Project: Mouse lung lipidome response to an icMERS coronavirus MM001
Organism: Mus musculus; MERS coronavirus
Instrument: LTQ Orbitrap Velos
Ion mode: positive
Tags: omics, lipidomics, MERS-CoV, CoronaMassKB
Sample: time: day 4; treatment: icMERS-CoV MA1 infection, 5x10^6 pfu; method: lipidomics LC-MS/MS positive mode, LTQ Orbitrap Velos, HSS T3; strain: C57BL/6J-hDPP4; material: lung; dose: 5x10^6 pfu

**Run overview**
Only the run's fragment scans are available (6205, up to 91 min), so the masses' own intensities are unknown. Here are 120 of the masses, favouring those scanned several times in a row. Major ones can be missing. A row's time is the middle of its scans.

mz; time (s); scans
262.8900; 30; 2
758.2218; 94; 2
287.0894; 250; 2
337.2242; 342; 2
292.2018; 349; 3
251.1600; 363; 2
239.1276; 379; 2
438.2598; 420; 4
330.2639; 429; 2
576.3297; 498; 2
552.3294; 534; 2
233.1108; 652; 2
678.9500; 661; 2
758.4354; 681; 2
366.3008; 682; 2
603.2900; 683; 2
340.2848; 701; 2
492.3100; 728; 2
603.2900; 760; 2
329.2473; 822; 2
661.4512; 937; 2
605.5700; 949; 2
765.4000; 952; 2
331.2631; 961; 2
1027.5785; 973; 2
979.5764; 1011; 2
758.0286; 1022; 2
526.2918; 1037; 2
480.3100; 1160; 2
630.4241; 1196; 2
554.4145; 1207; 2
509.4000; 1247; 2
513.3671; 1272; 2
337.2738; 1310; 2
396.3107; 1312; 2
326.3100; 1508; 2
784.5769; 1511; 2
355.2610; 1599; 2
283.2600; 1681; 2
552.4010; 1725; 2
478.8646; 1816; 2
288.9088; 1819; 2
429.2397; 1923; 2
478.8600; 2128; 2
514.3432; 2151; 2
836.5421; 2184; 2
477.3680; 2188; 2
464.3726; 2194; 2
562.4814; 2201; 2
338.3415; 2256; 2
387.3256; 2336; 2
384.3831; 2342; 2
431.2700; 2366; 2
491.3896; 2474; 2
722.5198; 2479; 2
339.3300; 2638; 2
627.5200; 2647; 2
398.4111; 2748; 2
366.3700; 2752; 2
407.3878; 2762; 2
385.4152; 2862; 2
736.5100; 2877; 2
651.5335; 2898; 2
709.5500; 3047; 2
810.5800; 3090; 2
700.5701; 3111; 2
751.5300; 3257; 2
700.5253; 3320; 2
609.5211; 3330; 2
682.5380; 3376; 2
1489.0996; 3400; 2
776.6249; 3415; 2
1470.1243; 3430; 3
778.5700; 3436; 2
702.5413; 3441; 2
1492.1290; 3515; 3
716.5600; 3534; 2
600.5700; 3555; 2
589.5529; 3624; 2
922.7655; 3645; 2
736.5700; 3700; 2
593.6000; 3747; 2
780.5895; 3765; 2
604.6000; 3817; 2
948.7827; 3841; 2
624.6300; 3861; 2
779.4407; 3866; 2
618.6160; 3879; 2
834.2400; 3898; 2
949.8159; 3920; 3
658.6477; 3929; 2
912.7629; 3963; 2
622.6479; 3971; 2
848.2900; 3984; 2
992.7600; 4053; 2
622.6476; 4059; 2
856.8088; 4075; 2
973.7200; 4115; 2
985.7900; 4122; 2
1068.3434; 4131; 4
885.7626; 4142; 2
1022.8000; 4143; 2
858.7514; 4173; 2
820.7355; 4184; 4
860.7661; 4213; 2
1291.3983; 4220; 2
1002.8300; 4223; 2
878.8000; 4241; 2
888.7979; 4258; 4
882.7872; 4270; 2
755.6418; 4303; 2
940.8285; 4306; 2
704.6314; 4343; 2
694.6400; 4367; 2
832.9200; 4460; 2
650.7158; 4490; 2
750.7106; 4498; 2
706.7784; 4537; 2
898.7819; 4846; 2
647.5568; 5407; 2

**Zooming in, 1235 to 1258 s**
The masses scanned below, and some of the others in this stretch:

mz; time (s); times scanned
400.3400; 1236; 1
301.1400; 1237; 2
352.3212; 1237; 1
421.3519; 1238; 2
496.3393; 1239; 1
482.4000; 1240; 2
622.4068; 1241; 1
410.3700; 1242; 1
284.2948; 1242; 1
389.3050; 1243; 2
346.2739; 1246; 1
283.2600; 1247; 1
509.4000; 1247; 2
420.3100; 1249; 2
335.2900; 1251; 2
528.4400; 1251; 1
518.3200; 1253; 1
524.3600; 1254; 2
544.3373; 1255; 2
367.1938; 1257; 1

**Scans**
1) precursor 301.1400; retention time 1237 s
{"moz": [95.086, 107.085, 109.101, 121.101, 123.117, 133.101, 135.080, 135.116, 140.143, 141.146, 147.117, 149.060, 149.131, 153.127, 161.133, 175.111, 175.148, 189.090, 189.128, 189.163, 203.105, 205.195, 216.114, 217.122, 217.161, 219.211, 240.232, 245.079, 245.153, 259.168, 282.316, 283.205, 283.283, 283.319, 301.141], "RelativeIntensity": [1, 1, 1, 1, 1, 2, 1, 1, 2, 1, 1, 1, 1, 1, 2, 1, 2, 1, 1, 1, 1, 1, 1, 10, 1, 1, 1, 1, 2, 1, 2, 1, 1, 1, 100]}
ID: Ion formula probably C16H22NaO4+.
Peaks:
- 301.141 C16H22NaO4+ precursor
- 245.079 C12H14NaO4+
- 217.122 C14H17O2+
- 189.163 C14H21+
- 189.128 C13H17O+
- 189.090 C12H13O2+
- 175.148 C13H19+
- 175.111 C12H15O+
- 161.133 C12H17+
- 153.127 C10H17O+
- 149.060 C9H9O2+
- 147.117 C11H15+
- 135.116 C10H15+
- 135.080 C9H11O+
- 133.101 C10H13+
- 123.117 C9H15+
- 121.101 C9H13+
- 109.101 C8H13+
- 107.085 C8H11+
- 95.086 C7H11+

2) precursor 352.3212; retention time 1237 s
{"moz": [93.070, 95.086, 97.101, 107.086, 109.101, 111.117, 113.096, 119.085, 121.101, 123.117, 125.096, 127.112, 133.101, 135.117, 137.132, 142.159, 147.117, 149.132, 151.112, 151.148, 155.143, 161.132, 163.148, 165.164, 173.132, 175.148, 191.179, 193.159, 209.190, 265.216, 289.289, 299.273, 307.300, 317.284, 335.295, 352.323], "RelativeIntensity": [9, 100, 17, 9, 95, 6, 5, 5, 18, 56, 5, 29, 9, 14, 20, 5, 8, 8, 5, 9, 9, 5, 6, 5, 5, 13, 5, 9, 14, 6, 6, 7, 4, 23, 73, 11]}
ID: Composition C22H42NO2+; not identified further.
Peaks:
- 352.323 C22H42NO2+ precursor
- 335.295 C22H39O2+
- 317.284 C22H37O+
- 307.300 C21H39O+
- 299.273 C22H35+
- 289.289 C21H37+
- 265.216 C17H29O2+
- 209.190 C14H25O+
- 193.159 C13H21O+
- 191.179 C14H23+
- 175.148 C13H19+
- 173.132 C13H17+
- 165.164 C12H21+
- 163.148 C12H19+
- 161.132 C12H17+
- 155.143 C10H19O+
- 151.148 C11H19+
- 151.112 C10H15O+
- 149.132 C11H17+
- 147.117 C11H15+
- 142.159 C9H20N+
- 137.132 C10H17+
- 135.117 C10H15+
- 133.101 C10H13+
- 127.112 C8H15O+
- 125.096 C8H13O+
- 123.117 C9H15+
- 121.101 C9H13+
- 119.085 C9H11+
- 113.096 C7H13O+
- 111.117 C8H15+
- 109.101 C8H13+
- 107.086 C8H11+
- 97.101 C7H13+
- 95.086 C7H11+
- 93.070 C7H9+

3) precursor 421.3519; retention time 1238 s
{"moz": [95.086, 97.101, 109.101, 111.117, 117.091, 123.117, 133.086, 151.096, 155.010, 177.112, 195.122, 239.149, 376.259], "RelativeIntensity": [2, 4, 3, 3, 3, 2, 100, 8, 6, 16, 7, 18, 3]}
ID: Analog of Laureth-5 (CCCCCCCCCCCCOCCOCCOCCOCCOCCO); mass difference +14.0157, +CH2. Ion C23H49O6+, neutral C23H48O6. The scaffold is a hypothesis.
Peaks:
- 239.149 C10H23O6+
- 195.122 C8H19O5+
- 151.096 C6H15O4+
- 117.091 C6H13O2+
- 111.117 C8H15+
- 97.101 C7H13+

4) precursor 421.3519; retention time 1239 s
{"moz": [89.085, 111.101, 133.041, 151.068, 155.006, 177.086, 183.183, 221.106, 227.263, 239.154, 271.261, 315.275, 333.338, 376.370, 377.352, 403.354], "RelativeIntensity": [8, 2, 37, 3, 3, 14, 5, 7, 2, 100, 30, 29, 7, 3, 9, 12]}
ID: Composition C23H49O6+; not identified further. A better scan would help confirm this. Much of the strong signal is not assigned to this ion.

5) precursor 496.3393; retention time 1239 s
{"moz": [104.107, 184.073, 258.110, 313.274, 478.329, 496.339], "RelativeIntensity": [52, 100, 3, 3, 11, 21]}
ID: Lipid: LPC 16:0 (C24H50NO7P, [M+H]+). Branching and the place of the chain on the backbone are not determined.
Peaks:
- 496.339 C24H51NO7P+ precursor
- 478.329 C24H49NO6P+
- 184.073 C5H15NO4P+
- 104.107 C5H14NO+

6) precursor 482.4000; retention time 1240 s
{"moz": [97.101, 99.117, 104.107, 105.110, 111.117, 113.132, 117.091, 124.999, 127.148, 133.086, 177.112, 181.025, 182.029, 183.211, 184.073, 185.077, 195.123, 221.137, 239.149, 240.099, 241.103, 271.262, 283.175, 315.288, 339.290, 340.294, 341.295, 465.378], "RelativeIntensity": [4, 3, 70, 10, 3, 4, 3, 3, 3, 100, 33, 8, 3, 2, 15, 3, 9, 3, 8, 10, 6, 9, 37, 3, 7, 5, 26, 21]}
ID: Ion formula probably C25H56NO7+.
Peaks:
- 465.378 C25H53O7+
- 283.175 C12H27O7+
- 239.149 C10H23O6+
- 195.123 C8H19O5+

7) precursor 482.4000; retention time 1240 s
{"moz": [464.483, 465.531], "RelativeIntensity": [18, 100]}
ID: Ion formula probably C25H56NO7+. A better scan would help confirm this. Much of the strong signal is not assigned to this ion.

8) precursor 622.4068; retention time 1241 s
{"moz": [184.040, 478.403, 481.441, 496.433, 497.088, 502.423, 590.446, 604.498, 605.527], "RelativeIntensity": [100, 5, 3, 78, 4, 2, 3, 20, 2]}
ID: Formula candidates: C31H61NO9P+, score 0.22. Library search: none.

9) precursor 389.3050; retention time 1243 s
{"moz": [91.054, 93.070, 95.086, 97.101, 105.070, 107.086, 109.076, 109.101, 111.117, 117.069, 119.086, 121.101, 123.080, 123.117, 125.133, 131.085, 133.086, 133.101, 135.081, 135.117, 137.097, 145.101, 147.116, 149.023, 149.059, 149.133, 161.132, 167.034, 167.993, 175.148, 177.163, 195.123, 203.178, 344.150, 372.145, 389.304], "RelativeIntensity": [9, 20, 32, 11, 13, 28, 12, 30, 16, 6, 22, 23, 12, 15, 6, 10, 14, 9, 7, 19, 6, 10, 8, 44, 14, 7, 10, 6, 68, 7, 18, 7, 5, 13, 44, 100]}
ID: Composition C25H41O3+; not identified further.
Peaks:
- 389.304 C25H41O3+ precursor
- 203.178 C15H23+
- 177.163 C13H21+
- 175.148 C13H19+
- 161.132 C12H17+
- 149.133 C11H17+
- 149.059 C9H9O2+
- 149.023 C8H5O3+
- 147.116 C11H15+
- 145.101 C11H13+
- 137.097 C9H13O+
- 135.117 C10H15+
- 135.081 C9H11O+
- 133.101 C10H13+
- 131.085 C10H11+
- 125.133 C9H17+
- 123.117 C9H15+
- 123.080 C8H11O+
- 121.101 C9H13+
- 119.086 C9H11+
- 117.069 C9H9+
- 111.117 C8H15+
- 109.101 C8H13+
- 107.086 C8H11+
- 105.070 C8H9+
- 97.101 C7H13+
- 95.086 C7H11+
- 93.070 C7H9+
- 91.054 C7H7+

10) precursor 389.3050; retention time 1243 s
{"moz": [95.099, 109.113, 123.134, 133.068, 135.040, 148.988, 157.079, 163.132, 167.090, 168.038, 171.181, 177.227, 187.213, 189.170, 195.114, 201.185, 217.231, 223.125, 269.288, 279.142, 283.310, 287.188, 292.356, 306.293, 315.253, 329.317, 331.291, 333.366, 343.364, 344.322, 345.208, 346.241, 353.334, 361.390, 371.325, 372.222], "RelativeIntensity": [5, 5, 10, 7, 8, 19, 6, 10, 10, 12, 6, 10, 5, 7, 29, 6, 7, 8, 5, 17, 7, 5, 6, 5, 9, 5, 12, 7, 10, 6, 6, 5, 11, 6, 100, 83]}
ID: Composition C25H41O3+; not identified further. A better scan would help confirm this. Much of the strong signal is not assigned to this ion.

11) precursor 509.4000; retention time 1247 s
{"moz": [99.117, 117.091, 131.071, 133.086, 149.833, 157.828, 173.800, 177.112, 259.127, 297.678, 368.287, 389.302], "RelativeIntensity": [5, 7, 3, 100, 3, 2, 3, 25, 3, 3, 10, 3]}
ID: Ion C27H57O8+, likely [M+H]+ of C27H56O8; structure open. Likely class: Organooxygen compounds.
Peaks:
- 117.091 C6H13O2+
- 99.117 C7H15+
Chance of each structure for C27H56O8 [M+H]+:
- 23% CCCCCCCCCCCCCOCCOCCOCCOCCOCCOCCOCCO
- 7% CC(C)CCCCCCCCCCOCCOCCOCCOCCOCCOCCOCCO
- 6% CCCCCCCCCCCCOCC(C)OCCOCCOCCOCCOCCOCCO
- 64% other

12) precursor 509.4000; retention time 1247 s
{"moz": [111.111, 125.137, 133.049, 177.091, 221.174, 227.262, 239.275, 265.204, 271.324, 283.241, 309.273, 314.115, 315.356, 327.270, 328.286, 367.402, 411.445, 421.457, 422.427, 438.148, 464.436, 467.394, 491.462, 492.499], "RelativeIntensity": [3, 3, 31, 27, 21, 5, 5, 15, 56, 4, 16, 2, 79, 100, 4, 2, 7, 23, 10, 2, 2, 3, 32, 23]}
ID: Ion formula probably C27H57O8+. A better scan would help confirm this. Much of the strong signal is not assigned to this ion.

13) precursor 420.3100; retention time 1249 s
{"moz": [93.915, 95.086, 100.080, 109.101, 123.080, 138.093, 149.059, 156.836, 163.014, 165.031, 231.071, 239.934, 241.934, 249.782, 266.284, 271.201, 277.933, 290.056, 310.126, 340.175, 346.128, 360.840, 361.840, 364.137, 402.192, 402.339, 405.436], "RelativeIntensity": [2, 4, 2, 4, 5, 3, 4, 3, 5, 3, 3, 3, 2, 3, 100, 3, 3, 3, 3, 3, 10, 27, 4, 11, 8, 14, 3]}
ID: Formula candidates: C25H42NO4+, score 0.12. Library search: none.

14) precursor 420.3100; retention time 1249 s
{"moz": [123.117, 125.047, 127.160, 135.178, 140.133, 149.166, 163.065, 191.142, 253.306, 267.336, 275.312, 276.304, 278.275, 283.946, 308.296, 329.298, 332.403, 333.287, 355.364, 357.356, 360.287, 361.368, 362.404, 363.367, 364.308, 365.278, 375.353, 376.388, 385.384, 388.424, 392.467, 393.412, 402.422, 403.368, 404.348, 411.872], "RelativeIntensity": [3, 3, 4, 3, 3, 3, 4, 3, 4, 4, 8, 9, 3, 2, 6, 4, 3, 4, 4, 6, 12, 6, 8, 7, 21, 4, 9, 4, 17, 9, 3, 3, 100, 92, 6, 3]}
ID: Ion formula probably C25H42NO4+.

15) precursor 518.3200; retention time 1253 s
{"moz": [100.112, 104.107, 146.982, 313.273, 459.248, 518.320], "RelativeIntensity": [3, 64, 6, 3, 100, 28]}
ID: [M+Na]+ of LPC 16:0, C24H50NO7P.
Peaks:
- 518.320 C24H50NNaO7P+ precursor
- 459.248 C21H41NaO7P+
- 146.982 C2H5NaO4P+
- 104.107 C5H14NO+

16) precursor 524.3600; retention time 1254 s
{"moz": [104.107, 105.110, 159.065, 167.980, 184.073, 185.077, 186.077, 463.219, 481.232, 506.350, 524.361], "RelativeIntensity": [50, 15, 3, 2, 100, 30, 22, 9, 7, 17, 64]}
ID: Precursor loses H2O to 506.350. Fragments with one fitting formula: 104.107 C5H14NO+. No confident formula. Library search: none.

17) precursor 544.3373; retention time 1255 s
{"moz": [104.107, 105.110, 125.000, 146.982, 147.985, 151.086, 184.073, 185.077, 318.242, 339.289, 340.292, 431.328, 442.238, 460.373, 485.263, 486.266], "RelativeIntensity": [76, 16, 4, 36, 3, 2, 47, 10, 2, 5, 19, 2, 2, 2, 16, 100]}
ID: Composition C26H52NNaO7P+; not identified further.
Peaks:
- 485.263 C23H43NaO7P+
- 146.982 C2H5NaO4P+
- 104.107 C5H14NO+

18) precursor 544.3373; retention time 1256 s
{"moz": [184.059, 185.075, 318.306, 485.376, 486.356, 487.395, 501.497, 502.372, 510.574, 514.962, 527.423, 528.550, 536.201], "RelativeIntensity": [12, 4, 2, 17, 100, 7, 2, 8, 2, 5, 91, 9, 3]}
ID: Composition C26H52NNaO7P+; not identified further. A better scan would help confirm this.

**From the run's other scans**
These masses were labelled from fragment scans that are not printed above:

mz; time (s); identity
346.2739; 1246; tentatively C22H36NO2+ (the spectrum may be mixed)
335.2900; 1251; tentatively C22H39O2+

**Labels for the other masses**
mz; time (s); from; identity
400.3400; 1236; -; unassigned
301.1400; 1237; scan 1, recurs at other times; tentatively C16H22NaO4+ (perhaps background, or a peak's tail)
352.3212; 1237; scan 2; C22H42NO2+
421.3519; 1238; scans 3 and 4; C23H49O6+
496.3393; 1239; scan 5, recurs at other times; LPC 16:0, C24H50NO7P [M+H]+ (perhaps background, or a peak's tail)
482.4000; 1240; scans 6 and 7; tentatively C25H56NO7+
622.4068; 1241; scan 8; unassigned
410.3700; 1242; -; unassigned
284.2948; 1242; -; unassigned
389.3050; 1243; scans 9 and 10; C25H41O3+
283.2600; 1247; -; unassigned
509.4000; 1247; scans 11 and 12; probably C27H56O8 [M+H]+
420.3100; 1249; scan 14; tentatively C25H42NO4+
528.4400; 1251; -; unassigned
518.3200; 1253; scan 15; LPC 16:0, C24H50NO7P [M+Na]+
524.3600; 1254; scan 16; unassigned
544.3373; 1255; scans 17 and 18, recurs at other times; C26H52NNaO7P+ (perhaps background, or a peak's tail)
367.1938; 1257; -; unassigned